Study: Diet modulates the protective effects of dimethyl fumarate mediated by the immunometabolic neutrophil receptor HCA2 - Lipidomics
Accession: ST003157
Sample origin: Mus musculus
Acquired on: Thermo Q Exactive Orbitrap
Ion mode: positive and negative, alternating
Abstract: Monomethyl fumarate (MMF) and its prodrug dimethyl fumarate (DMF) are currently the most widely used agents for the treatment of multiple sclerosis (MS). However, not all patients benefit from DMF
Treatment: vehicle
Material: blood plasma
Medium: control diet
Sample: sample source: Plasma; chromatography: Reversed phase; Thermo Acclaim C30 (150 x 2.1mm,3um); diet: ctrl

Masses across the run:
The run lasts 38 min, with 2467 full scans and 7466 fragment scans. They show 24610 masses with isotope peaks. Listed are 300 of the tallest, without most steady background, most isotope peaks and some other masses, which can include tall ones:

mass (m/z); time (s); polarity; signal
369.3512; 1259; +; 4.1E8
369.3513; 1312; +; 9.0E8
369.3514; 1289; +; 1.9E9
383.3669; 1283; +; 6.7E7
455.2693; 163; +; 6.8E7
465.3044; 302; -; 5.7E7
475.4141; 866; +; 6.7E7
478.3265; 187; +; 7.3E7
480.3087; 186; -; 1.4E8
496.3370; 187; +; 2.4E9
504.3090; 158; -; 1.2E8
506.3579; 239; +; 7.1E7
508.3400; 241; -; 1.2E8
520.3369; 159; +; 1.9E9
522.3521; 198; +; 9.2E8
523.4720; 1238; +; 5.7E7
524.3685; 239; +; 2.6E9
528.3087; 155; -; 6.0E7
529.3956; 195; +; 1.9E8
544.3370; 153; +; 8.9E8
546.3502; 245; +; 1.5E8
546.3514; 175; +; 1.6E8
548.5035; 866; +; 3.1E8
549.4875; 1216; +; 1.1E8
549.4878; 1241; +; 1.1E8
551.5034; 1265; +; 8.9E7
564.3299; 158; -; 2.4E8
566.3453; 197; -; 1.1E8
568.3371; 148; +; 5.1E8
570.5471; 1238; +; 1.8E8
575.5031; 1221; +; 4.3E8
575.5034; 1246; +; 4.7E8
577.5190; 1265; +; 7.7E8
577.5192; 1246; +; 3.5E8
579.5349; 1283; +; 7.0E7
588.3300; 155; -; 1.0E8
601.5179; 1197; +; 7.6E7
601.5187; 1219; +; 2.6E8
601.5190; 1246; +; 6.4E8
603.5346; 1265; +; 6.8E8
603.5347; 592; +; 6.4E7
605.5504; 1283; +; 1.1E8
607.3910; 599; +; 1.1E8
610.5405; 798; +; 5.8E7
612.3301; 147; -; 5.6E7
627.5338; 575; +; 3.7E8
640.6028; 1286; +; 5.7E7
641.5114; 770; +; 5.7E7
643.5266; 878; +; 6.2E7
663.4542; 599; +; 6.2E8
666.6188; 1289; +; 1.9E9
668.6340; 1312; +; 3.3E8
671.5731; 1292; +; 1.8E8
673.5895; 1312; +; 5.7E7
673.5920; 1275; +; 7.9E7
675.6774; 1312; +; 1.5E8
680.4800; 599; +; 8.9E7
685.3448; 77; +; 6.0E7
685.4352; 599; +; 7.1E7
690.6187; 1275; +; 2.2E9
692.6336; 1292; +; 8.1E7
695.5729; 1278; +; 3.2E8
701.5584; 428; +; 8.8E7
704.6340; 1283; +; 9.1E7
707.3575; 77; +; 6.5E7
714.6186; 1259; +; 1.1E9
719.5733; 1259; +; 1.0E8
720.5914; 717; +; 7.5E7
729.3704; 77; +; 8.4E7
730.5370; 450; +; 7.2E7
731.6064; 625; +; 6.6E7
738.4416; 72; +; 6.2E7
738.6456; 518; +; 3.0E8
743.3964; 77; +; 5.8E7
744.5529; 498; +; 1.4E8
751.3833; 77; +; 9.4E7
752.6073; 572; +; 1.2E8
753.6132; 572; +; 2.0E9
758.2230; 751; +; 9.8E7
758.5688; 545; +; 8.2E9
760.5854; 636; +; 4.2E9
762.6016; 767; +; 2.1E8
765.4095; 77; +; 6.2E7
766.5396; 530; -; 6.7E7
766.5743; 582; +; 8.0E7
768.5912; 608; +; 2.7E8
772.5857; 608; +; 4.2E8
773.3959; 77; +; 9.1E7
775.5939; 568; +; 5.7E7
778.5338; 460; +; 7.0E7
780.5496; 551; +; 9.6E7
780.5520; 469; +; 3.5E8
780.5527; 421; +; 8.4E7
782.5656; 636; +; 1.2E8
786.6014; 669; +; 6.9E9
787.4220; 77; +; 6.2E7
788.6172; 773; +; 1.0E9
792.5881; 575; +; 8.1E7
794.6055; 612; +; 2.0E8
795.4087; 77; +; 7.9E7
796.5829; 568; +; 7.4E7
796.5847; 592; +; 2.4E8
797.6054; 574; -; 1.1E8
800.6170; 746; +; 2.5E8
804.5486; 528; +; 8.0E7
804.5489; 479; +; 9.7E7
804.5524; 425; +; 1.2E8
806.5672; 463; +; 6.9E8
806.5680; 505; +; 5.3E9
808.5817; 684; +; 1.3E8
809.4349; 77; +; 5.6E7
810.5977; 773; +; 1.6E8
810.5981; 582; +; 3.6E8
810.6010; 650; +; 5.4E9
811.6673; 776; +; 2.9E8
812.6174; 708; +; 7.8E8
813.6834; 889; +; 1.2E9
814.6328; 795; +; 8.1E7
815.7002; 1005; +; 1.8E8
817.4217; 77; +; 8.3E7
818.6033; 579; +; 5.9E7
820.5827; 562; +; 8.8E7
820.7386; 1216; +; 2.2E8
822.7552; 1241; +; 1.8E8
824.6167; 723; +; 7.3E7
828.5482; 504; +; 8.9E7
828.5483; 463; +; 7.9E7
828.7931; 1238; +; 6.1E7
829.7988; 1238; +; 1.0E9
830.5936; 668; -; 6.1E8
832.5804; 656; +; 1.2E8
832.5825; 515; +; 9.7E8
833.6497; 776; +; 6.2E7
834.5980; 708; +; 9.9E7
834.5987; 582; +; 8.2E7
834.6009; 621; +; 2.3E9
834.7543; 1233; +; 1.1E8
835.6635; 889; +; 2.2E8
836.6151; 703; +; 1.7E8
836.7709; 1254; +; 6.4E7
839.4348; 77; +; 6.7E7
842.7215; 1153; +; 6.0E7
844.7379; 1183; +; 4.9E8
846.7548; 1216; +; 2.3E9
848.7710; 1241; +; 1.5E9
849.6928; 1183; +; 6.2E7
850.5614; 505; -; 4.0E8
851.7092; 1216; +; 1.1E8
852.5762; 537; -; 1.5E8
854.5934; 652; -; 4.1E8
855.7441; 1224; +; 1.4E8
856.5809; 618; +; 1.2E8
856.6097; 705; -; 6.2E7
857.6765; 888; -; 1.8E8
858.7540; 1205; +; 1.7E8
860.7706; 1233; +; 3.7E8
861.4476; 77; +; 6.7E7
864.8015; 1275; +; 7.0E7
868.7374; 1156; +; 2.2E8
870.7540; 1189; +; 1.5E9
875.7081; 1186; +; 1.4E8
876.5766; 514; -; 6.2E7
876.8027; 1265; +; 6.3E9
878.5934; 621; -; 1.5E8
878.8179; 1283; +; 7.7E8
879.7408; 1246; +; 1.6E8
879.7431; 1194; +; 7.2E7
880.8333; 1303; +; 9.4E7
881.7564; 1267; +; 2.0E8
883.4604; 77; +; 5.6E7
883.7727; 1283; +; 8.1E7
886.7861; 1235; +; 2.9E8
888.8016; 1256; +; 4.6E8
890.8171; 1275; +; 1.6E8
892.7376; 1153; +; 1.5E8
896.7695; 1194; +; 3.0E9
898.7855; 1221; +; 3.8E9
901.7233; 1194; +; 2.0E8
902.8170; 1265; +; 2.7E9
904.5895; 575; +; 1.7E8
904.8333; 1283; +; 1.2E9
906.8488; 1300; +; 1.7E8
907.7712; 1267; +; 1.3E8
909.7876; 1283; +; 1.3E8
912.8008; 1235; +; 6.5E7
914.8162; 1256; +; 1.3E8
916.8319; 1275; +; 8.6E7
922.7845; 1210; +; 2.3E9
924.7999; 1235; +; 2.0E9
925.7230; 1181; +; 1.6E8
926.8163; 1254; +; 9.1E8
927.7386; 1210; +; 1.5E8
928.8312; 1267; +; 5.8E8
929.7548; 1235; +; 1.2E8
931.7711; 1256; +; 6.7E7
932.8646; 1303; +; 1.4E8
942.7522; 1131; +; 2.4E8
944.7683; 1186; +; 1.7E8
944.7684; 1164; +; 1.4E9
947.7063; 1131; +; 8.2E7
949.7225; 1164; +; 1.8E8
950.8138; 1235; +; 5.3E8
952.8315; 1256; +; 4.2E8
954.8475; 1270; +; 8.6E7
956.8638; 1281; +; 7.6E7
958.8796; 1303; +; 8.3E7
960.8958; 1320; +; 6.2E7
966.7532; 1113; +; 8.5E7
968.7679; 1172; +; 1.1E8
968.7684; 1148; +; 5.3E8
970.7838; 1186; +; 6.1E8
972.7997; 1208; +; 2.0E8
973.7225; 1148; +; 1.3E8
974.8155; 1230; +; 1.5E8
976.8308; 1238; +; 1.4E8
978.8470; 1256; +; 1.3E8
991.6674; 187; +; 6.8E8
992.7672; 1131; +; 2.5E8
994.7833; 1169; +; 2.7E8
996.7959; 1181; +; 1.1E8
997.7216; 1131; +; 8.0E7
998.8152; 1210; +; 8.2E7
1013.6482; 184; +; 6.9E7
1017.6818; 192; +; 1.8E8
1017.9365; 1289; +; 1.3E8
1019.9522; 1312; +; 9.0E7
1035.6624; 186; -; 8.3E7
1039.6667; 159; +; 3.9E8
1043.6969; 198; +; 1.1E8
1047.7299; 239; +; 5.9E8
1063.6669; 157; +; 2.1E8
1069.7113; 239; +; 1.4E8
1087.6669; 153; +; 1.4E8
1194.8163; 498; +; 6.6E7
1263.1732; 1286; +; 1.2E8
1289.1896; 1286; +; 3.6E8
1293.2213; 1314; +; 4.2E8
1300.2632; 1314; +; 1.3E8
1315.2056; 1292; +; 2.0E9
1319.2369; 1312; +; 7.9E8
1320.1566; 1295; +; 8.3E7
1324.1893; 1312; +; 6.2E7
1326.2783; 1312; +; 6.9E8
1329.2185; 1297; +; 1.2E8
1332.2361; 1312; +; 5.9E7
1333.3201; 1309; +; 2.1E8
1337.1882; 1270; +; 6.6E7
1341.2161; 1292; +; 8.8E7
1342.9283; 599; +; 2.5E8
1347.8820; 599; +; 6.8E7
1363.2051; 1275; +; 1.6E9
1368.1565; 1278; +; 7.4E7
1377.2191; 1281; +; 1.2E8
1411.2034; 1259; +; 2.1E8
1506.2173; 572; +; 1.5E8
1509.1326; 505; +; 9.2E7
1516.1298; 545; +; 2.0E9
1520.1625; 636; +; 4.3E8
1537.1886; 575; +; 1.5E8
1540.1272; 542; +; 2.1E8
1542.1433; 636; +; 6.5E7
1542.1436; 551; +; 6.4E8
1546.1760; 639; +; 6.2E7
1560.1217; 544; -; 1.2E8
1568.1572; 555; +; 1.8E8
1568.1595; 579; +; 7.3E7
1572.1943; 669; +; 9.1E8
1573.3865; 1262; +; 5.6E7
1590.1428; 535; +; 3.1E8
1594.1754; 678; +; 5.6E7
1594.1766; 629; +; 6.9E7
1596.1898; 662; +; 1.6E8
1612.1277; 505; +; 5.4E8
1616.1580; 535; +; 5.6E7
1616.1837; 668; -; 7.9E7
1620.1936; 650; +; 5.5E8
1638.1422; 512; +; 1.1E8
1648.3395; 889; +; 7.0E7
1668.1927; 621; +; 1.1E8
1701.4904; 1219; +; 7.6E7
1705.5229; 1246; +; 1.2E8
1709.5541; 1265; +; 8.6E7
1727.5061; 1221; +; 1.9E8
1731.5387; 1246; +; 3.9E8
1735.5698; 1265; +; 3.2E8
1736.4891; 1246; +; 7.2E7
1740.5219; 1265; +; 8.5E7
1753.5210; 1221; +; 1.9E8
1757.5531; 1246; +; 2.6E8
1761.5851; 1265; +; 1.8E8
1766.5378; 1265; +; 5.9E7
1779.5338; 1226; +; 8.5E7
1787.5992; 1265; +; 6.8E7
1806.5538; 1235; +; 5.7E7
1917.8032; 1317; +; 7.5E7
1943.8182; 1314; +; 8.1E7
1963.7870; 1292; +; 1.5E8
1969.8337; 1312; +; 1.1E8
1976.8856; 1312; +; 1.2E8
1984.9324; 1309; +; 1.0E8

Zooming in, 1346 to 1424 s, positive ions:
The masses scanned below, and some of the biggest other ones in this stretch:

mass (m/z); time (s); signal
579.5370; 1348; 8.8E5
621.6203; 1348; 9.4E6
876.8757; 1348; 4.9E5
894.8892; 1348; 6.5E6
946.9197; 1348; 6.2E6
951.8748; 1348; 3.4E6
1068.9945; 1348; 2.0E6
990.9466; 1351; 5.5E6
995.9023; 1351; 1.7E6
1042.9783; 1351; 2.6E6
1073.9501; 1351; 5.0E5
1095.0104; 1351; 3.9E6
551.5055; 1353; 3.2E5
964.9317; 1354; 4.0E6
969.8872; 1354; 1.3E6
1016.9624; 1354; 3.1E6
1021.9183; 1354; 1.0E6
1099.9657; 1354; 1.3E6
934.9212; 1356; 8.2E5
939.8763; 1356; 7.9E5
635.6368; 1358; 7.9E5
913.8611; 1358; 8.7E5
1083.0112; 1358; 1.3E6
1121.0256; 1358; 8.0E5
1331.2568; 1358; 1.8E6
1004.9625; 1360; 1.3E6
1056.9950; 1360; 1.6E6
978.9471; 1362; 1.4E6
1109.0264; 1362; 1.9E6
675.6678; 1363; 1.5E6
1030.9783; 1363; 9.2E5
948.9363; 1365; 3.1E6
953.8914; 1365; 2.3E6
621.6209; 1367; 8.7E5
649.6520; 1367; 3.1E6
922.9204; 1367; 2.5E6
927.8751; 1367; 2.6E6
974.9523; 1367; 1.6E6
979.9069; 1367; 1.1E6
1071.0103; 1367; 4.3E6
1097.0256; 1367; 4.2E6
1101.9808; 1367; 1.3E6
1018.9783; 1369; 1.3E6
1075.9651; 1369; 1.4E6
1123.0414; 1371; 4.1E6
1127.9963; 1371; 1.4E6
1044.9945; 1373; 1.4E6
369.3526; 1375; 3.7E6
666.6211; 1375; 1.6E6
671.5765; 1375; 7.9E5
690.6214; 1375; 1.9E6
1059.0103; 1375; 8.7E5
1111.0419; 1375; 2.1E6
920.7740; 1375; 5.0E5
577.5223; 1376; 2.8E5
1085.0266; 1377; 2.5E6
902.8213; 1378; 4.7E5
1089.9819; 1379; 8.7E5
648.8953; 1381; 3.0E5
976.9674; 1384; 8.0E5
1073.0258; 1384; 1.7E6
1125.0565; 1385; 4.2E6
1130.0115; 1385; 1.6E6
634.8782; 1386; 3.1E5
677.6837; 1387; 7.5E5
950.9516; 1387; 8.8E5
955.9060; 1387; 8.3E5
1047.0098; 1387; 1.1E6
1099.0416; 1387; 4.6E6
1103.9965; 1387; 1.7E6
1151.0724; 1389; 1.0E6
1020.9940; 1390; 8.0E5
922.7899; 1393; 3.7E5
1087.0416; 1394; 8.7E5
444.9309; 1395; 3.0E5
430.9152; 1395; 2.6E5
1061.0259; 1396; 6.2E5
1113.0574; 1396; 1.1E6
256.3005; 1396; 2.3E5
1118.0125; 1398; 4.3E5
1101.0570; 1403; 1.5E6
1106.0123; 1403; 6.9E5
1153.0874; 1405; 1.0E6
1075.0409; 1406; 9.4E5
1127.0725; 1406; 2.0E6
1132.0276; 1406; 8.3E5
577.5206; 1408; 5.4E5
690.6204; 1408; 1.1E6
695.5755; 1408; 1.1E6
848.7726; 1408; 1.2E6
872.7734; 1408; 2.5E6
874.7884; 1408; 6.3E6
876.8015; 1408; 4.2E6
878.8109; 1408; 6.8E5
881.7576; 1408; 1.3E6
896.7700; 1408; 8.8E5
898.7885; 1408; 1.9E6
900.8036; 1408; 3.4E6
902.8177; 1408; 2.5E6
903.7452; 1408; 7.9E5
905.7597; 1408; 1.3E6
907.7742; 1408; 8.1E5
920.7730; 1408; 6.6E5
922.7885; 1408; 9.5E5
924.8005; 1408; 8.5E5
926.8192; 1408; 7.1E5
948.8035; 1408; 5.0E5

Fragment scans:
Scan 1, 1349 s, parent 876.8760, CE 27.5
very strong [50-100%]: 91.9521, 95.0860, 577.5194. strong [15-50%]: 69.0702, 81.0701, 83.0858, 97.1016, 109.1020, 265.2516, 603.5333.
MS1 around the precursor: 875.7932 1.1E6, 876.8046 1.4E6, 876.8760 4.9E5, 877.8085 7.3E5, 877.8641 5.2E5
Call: Low-mass fragments fit 109.1020 C8H13+, 97.1016 C7H13+, 95.0860 C7H11+, 83.0858 C6H11+, 81.0701 C6H9+, 69.0702 C5H9+. No formula scored well. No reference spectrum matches. The spectrum may be mixed.

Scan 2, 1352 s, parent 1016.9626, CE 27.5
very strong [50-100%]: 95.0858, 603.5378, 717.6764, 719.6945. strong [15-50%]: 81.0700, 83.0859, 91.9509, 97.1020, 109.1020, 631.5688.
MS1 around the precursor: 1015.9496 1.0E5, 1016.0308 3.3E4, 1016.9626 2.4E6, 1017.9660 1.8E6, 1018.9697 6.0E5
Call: triacylglycerol; TG 62:2; C65H122O6; [M+NH4]+. Sum composition; the individual chains are not resolved.
Peaks: 719.6945 C47H91O4+ | 717.6764 C47H89O4+ | 631.5688 C41H75O4+ | 603.5378 C39H71O4+ | 109.1020 C8H13+ | 97.1020 C7H13+ | 95.0858 C7H11+ | 83.0859 C6H11+ | 81.0700 C6H9+

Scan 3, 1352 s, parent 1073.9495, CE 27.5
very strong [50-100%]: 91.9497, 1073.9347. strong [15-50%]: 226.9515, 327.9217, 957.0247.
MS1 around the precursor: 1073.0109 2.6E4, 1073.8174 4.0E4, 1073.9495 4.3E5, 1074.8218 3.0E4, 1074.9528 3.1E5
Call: The ion is C69H126NaO6+. Another ion of the same compound would help confirm this. Some main peaks are unassigned, so the spectrum may be mixed.

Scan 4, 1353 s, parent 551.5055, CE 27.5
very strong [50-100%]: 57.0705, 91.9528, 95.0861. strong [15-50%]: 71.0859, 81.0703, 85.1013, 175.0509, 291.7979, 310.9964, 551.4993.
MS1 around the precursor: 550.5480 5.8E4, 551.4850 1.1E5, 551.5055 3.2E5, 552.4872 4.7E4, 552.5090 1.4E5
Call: The ion is C35H67O4+. Class: Glycerolipids.
Peaks: 551.4993 C35H67O4+ (precursor) | 95.0861 C7H11+ | 85.1013 C6H13+ | 81.0703 C6H9+ | 71.0859 C5H11+ | 57.0705 C4H9+

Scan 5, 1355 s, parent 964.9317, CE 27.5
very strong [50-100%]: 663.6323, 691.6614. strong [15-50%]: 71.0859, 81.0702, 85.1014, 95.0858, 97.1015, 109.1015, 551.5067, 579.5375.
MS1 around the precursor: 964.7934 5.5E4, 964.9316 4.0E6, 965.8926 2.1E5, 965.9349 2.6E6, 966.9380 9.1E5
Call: Level 3: TG 58:0 | C61H118O6 | [M+NH4]+.
Peaks: 691.6614 C45H87O4+ | 663.6323 C43H83O4+ | 579.5375 C37H71O4+ | 551.5067 C35H67O4+ | 109.1015 C8H13+ | 97.1015 C7H13+ | 95.0858 C7H11+ | 85.1014 C6H13+ | 81.0702 C6H9+ | 71.0859 C5H11+

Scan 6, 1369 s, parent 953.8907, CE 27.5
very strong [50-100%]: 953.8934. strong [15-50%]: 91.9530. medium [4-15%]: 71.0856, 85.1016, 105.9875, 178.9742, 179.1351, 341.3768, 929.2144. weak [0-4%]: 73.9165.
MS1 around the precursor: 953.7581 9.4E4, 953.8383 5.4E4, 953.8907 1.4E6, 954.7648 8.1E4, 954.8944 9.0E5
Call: Low-mass fragments fit 85.1016 C6H13+, 71.0856 C5H11+. No formula scored well. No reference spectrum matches.

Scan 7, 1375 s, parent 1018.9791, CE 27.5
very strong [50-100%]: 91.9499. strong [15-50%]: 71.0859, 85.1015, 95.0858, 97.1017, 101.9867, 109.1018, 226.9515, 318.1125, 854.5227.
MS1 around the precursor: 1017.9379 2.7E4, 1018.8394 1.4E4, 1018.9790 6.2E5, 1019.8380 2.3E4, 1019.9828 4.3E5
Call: Low-mass fragments fit 109.1018 C8H13+, 97.1017 C7H13+, 95.0858 C7H11+, 85.1015 C6H13+, 71.0859 C5H11+. No formula scored well. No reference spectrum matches.

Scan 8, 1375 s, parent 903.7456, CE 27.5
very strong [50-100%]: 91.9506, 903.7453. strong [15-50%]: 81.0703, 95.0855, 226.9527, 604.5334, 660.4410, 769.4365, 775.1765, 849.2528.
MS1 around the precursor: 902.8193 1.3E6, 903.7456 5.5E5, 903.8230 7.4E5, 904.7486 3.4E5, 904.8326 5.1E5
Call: Tentative composition C57H100NaO6+. Another ion of the same compound would help confirm this. Some main peaks are unassigned, so the spectrum may be mixed. The spectrum may be mixed.

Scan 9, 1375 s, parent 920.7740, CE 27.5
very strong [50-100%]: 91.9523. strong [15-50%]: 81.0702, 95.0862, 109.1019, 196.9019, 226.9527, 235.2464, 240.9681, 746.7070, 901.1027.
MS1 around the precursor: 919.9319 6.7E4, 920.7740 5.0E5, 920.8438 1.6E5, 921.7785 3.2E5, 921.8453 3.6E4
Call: Tentative composition C59H102NO6+. Some main peaks are unassigned, so the spectrum may be mixed.

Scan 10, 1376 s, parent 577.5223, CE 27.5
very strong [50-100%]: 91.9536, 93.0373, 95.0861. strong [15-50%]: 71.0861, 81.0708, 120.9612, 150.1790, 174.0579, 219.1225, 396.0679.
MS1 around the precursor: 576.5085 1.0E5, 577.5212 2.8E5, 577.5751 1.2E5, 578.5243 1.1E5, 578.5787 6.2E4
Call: Tentative composition C37H69O4+. This scan alone may not settle the call. Some main peaks are unassigned, so the spectrum may be mixed.

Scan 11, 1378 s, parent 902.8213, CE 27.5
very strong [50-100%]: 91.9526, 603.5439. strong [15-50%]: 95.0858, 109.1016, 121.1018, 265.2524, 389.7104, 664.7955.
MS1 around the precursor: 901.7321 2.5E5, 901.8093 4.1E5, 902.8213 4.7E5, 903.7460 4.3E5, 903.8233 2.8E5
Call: The ion is C57H108NO6+. Class: Glycerolipids. This scan alone may not settle the call.
Peaks: 265.2524 C18H33O+ | 121.1018 C9H13+ | 109.1016 C8H13+ | 95.0858 C7H11+

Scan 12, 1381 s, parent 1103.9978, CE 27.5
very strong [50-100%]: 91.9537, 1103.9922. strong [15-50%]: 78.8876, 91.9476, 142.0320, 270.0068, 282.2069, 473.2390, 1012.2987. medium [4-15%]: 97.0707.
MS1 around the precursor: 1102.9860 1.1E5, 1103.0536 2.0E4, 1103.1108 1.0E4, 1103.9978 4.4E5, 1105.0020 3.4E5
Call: Tentative composition C71H132NaO6+. Another ion of the same compound would help confirm this. Some main peaks are unassigned, so the spectrum may be mixed.

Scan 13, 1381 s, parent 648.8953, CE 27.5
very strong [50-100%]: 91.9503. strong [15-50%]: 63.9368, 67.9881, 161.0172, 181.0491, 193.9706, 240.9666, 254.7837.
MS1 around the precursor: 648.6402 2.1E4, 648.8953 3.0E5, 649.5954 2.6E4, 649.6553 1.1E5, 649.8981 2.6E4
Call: Likely inorganic or metal-containing ion.

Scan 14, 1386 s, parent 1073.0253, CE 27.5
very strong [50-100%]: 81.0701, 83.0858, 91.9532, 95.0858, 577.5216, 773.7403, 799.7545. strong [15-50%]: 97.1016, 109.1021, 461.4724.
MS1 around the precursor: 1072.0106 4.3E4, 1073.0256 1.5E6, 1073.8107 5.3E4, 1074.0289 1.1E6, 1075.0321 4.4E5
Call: The ion is C69H134NO6+. Class: Glycerolipids.
Peaks: 799.7545 C53H99O4+ | 773.7403 C51H97O4+ | 461.4724 C32H61O+ | 109.1021 C8H13+ | 97.1016 C7H13+ | 95.0858 C7H11+ | 83.0858 C6H11+ | 81.0701 C6H9+

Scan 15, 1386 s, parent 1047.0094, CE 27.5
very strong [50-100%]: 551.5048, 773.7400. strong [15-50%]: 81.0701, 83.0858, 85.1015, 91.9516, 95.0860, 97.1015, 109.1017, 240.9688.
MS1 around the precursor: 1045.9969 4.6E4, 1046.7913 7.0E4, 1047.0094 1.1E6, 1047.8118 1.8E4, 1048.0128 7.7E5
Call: Low-mass fragments fit 109.1017 C8H13+, 97.1015 C7H13+, 95.0860 C7H11+, 85.1015 C6H13+, 83.0858 C6H11+, 81.0701 C6H9+. No formula scored well. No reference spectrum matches.

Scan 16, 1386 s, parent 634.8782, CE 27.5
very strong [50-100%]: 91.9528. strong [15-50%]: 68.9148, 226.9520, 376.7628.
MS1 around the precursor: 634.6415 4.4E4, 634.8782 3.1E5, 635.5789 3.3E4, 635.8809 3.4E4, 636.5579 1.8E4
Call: Likely salt cluster ion.

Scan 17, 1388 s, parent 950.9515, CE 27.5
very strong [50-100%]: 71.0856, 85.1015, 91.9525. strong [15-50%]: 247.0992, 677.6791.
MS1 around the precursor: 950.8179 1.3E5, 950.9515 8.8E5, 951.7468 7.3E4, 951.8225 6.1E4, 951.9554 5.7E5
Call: Low-mass fragments fit 85.1015 C6H13+, 71.0856 C5H11+. No formula scored well. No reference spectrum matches.

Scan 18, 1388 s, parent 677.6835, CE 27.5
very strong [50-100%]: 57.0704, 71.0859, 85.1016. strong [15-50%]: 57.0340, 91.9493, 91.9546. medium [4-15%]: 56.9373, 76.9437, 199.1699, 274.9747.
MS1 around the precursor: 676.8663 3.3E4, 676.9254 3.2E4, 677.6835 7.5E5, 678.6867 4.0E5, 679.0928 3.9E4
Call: Low-mass fragments fit 85.1016 C6H13+, 71.0859 C5H11+, 57.0704 C4H9+, 57.0340 C3H5O+. Candidate ion formulas, none certain: C45H89O3+ 0.40. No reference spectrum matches.

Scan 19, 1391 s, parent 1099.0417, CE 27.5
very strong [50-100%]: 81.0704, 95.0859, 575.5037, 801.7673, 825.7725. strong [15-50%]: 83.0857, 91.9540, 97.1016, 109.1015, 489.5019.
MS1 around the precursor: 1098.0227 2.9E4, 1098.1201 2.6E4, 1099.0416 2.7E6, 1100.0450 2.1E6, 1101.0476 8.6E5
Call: The ion is C71H136NO6+. Class: Glycerolipids.
Peaks: 825.7725 C55H101O4+ | 801.7673 C53H101O4+ | 489.5019 C34H65O+ | 109.1015 C8H13+ | 97.1016 C7H13+ | 95.0859 C7H11+ | 83.0857 C6H11+ | 81.0704 C6H9+

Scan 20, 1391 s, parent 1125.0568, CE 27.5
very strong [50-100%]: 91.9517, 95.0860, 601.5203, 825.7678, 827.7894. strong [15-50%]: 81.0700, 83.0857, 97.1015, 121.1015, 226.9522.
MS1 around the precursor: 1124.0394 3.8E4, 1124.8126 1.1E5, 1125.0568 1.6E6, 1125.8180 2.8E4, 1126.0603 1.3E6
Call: Low-mass fragments fit 121.1015 C9H13+, 97.1015 C7H13+, 95.0860 C7H11+, 83.0857 C6H11+, 81.0700 C6H9+. No formula scored well. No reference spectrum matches.

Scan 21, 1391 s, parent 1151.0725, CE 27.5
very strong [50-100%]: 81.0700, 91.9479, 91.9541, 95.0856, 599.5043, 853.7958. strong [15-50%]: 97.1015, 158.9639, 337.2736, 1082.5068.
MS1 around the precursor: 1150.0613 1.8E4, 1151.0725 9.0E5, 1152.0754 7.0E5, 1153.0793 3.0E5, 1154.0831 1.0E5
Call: Low-mass fragments fit 97.1015 C7H13+, 95.0856 C7H11+, 81.0700 C6H9+. No formula scored well. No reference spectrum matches.

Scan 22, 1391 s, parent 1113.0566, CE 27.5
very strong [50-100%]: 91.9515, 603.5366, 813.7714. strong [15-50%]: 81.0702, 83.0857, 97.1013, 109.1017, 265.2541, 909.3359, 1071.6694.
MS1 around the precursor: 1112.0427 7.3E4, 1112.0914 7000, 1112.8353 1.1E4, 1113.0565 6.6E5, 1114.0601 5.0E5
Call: Low-mass fragments fit 109.1017 C8H13+, 97.1013 C7H13+, 83.0857 C6H11+, 81.0702 C6H9+. No formula scored well. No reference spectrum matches.

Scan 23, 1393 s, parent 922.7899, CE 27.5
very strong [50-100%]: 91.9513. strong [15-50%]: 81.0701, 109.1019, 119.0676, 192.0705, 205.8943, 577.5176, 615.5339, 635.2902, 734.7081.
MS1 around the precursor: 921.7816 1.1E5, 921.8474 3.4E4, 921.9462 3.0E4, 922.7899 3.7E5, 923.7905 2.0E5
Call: Low-mass fragments fit 109.1019 C8H13+, 81.0701 C6H9+. No formula scored well. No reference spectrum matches.

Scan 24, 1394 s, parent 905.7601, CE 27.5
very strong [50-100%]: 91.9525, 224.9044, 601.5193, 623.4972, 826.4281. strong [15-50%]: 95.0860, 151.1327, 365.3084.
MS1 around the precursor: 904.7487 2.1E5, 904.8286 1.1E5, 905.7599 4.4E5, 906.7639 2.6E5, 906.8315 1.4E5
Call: Tentative composition C59H101O6+.

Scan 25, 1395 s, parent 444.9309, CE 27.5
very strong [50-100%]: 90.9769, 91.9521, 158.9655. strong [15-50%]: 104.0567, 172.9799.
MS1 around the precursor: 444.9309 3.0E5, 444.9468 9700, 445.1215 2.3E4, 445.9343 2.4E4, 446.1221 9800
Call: Likely inorganic or metal-containing ion.

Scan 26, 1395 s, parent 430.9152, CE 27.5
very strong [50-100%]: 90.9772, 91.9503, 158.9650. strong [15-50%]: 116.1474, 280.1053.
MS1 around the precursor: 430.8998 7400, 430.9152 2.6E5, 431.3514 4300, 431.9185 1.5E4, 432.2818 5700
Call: Likely salt cluster ion.

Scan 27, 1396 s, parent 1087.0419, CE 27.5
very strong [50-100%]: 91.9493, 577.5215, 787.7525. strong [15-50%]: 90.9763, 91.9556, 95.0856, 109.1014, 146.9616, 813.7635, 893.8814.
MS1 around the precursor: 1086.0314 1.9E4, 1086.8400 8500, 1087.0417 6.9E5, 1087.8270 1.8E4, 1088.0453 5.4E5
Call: Low-mass fragments fit 109.1014 C8H13+, 95.0856 C7H11+. No formula scored well. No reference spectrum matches.

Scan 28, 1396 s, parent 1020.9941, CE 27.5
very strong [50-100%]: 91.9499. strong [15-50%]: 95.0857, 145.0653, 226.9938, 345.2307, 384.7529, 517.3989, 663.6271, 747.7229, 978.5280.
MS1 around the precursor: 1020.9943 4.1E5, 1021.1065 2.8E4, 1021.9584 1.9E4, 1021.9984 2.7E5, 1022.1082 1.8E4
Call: Low-mass fragments fit 95.0857 C7H11+. No formula scored well. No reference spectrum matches.

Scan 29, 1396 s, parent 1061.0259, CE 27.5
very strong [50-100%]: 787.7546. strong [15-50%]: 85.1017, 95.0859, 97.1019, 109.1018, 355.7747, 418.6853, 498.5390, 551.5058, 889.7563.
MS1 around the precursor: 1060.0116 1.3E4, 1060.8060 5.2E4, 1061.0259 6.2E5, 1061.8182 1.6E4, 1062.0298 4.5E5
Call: Low-mass fragments fit 109.1018 C8H13+, 97.1019 C7H13+, 95.0859 C7H11+, 85.1017 C6H13+. No formula scored well. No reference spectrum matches.

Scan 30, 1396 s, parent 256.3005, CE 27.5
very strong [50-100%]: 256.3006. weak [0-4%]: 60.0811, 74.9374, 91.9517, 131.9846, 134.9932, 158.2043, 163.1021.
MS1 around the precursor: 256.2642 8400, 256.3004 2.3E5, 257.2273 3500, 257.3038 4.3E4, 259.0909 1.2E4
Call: Tentative composition C17H38N+.

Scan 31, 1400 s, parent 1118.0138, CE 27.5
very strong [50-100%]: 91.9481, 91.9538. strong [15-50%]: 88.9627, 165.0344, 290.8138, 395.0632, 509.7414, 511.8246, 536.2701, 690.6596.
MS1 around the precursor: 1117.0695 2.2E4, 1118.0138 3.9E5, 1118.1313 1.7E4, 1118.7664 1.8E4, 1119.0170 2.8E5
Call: Tentative composition C72H134NaO6+. Another ion of the same compound would help confirm this. Some main peaks are unassigned, so the spectrum may be mixed.

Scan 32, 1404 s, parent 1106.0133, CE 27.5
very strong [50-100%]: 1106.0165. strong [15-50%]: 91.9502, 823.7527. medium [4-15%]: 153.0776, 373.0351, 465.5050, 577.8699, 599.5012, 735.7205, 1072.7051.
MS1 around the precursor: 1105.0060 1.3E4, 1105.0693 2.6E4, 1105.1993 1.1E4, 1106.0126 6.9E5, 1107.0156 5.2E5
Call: The ion is C71H134NaO6+. Another ion of the same compound would help confirm this.

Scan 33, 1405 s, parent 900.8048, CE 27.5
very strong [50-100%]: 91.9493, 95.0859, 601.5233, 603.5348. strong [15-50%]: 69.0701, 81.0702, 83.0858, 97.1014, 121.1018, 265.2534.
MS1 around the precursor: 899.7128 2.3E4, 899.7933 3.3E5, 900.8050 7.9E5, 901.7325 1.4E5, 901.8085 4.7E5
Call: Level 3: TG 54:4 | C57H102O6 | [M+NH4]+.
Peaks: 603.5348 C39H71O4+ | 601.5233 C39H69O4+ | 265.2534 C18H33O+ | 121.1018 C9H13+ | 97.1014 C7H13+ | 95.0859 C7H11+ | 83.0858 C6H11+ | 81.0702 C6H9+ | 69.0701 C5H9+

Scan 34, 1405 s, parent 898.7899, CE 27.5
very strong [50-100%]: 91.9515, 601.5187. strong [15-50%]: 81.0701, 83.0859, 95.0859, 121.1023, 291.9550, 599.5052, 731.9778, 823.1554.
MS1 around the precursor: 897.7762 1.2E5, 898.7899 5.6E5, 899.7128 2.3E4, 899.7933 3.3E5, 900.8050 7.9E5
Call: [M+NH4]+ of TG 54:5, C57H100O6 (rule-based lipid annotation). Sum composition; the individual chains are not resolved.
Peaks: 601.5187 C39H69O4+ | 599.5052 C39H67O4+ | 121.1023 C9H13+ | 95.0859 C7H11+ | 83.0859 C6H11+ | 81.0701 C6H9+

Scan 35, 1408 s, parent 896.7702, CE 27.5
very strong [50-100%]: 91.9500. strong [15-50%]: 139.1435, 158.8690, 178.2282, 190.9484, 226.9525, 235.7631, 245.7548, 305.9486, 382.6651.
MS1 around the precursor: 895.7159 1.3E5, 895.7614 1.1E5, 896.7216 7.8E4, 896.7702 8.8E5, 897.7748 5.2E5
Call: The ion is C55H103NNaO6+. Another ion of the same compound would help confirm this. Some main peaks are unassigned, so the spectrum may be mixed.

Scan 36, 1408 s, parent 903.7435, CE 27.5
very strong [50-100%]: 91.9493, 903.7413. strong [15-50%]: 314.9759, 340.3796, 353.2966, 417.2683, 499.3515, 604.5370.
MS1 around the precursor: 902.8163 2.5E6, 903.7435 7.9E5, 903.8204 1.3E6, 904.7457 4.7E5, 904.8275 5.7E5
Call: Comes out with scan 34, and the two masses fit one molecule, C57H100O6, as [M+NH4]+ there and [M+Na]+ here. So this ion is probably C57H100NaO6+.

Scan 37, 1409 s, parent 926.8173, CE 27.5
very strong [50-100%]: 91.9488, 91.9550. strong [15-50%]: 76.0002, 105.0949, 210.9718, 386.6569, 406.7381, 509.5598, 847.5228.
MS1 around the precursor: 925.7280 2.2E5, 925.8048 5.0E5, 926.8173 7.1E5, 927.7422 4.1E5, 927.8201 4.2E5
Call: Tentative composition C59H108NO6+. Some main peaks are unassigned, so the spectrum may be mixed.

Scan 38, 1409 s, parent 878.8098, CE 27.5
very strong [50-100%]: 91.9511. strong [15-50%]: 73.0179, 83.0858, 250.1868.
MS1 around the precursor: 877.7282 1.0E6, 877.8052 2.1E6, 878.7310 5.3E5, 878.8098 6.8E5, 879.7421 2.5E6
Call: Tentative composition C55H106NO6+. The selected precursor is its M+2 isotope peak.

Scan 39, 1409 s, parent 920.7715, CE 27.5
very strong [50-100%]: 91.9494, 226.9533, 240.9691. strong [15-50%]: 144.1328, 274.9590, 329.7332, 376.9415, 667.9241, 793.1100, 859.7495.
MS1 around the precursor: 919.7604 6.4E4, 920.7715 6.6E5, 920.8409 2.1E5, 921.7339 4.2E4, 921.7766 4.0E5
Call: Tentative composition C57H103NNaO6+. Another ion of the same compound would help confirm this. Some main peaks are unassigned, so the spectrum may be mixed.

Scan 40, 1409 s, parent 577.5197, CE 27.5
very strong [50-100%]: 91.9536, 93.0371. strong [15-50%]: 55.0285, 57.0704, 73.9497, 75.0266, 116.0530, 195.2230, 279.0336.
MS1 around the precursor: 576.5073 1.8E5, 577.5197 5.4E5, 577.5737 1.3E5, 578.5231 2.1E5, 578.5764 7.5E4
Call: Low-mass fragments fit 57.0704 C4H9+, 55.0285 C2H3N2+. No formula scored well. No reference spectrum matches.

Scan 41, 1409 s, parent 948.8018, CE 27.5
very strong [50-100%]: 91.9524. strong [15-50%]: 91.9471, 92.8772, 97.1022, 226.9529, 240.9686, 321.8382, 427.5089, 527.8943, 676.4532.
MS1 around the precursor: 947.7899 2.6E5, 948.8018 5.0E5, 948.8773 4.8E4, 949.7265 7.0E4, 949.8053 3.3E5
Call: Tentative composition C59H107NNaO6+. Another ion of the same compound would help confirm this. Some main peaks are unassigned, so the spectrum may be mixed.

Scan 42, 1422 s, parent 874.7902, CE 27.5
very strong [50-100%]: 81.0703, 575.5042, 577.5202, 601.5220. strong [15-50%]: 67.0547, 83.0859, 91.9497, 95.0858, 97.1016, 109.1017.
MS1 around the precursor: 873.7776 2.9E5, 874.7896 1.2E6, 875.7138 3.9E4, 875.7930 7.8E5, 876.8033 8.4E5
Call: Lipid: TG 52:3 (C55H100O6, [M+NH4]+).
Peaks: 601.5220 C39H69O4+ | 577.5202 C37H69O4+ | 575.5042 C37H67O4+ | 109.1017 C8H13+ | 97.1016 C7H13+ | 95.0858 C7H11+ | 83.0859 C6H11+ | 81.0703 C6H9+ | 67.0547 C5H7+

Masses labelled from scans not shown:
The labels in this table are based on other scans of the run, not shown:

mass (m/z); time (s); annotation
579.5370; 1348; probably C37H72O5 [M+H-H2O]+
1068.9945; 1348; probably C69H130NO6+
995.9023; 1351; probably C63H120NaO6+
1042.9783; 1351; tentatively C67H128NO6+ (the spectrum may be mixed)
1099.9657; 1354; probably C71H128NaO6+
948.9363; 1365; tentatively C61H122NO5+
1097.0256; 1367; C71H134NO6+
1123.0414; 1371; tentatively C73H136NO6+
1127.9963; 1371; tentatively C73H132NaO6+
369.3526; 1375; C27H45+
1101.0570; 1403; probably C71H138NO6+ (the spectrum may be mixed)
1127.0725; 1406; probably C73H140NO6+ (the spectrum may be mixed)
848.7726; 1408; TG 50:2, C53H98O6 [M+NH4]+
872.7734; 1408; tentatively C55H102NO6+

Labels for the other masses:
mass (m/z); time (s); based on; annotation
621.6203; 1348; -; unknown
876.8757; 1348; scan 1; unknown
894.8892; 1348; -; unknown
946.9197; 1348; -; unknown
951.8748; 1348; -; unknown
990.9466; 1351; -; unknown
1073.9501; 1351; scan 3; probably C69H126NaO6+ (the spectrum may be mixed)
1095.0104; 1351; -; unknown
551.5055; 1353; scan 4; C35H67O4+
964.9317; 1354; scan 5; TG 58:0, C61H118O6 [M+NH4]+
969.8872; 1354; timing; probably [M+Na]+ of the molecule that gives 964.9317 (TG 58:0)
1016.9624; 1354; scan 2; TG 62:2, C65H122O6 [M+NH4]+
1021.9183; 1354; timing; probably [M+Na]+ of the molecule that gives 1016.9624 (TG 62:2)
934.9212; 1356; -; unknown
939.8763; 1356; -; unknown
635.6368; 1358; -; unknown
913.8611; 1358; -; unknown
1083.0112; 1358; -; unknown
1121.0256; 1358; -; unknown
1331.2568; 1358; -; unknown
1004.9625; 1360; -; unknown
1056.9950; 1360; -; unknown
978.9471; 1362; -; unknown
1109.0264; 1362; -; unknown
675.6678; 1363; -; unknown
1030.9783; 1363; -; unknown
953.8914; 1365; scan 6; unknown
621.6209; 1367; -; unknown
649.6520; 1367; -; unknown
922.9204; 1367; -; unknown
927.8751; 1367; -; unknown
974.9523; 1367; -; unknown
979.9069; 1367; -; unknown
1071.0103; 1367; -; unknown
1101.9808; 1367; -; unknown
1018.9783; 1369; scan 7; unknown
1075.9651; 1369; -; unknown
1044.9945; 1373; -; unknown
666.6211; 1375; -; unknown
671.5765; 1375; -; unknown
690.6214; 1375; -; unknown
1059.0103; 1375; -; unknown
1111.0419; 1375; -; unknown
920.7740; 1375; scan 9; tentatively C59H102NO6+ (the spectrum may be mixed)
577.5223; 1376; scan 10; tentatively C37H69O4+ (the spectrum may be mixed)
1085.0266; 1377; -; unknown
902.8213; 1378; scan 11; probably C57H108NO6+
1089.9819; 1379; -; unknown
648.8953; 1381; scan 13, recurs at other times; probably an inorganic or metal-containing ion (perhaps background, or a peak's tail)
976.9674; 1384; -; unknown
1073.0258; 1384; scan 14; C69H134NO6+
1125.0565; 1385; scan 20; unknown
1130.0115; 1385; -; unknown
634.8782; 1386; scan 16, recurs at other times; probably a salt cluster ion (perhaps background, or a peak's tail)
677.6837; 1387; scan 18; unknown
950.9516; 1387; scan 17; unknown
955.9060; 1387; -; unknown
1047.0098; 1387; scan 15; unknown
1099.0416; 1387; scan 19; C71H136NO6+
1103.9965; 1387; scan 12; tentatively C71H132NaO6+ (the spectrum may be mixed)
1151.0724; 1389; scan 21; unknown
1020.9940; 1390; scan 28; unknown
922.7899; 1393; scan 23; unknown
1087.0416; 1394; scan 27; unknown
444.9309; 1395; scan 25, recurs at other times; probably an inorganic or metal-containing ion (perhaps background, or a peak's tail)
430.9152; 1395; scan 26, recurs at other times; probably a salt cluster ion (perhaps background, or a peak's tail)
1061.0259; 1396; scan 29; unknown
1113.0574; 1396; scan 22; unknown
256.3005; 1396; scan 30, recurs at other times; tentatively C17H38N+ (perhaps background, or a peak's tail)
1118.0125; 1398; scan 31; tentatively C72H134NaO6+ (the spectrum may be mixed)
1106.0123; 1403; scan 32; probably C71H134NaO6+
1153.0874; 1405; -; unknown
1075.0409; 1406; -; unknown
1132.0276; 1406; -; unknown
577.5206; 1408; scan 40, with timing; probably an in-source fragment of the molecule that gives 874.7884 (TG 52:3)
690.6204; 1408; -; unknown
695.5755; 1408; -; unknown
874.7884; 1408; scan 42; TG 52:3, C55H100O6 [M+NH4]+
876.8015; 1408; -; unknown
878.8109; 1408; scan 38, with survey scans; probably an isotope peak of 876.8015
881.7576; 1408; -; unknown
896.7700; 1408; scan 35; probably C55H103NNaO6+ (the spectrum may be mixed)
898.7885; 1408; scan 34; TG 54:5, C57H100O6 [M+NH4]+
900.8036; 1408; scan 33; TG 54:4, C57H102O6 [M+NH4]+
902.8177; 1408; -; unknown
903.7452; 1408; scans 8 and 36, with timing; probably [M+Na]+ of the molecule that gives 898.7885 (TG 54:5)
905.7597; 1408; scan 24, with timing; tentatively C59H101O6+, though it may just be [M+Na]+ of the molecule that gives 900.8036 (TG 54:4)
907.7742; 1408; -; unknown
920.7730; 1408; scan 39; tentatively C57H103NNaO6+ (the spectrum may be mixed)
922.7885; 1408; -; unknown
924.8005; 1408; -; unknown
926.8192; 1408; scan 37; tentatively C59H108NO6+ (the spectrum may be mixed)
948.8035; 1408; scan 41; tentatively C59H107NNaO6+ (the spectrum may be mixed)

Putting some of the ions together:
- At 1354 s, 2 masses probably come from one molecule, TG 58:0 (C61H118O6): 964.9317 [M+NH4]+ and 969.8872 [M+Na]+.
- At 1354 s, 2 masses probably come from one molecule, TG 62:2 (C65H122O6): 1016.9624 [M+NH4]+ and 1021.9183 [M+Na]+.
- At 1408 s, 2 masses probably come from one molecule, TG 52:3 (C55H100O6): 874.7884 [M+NH4]+ and 577.5206 fragment.
- At 1408 s, 2 masses probably come from one molecule, TG 54:5 (C57H100O6): 898.7885 [M+NH4]+ and 903.7452 [M+Na]+.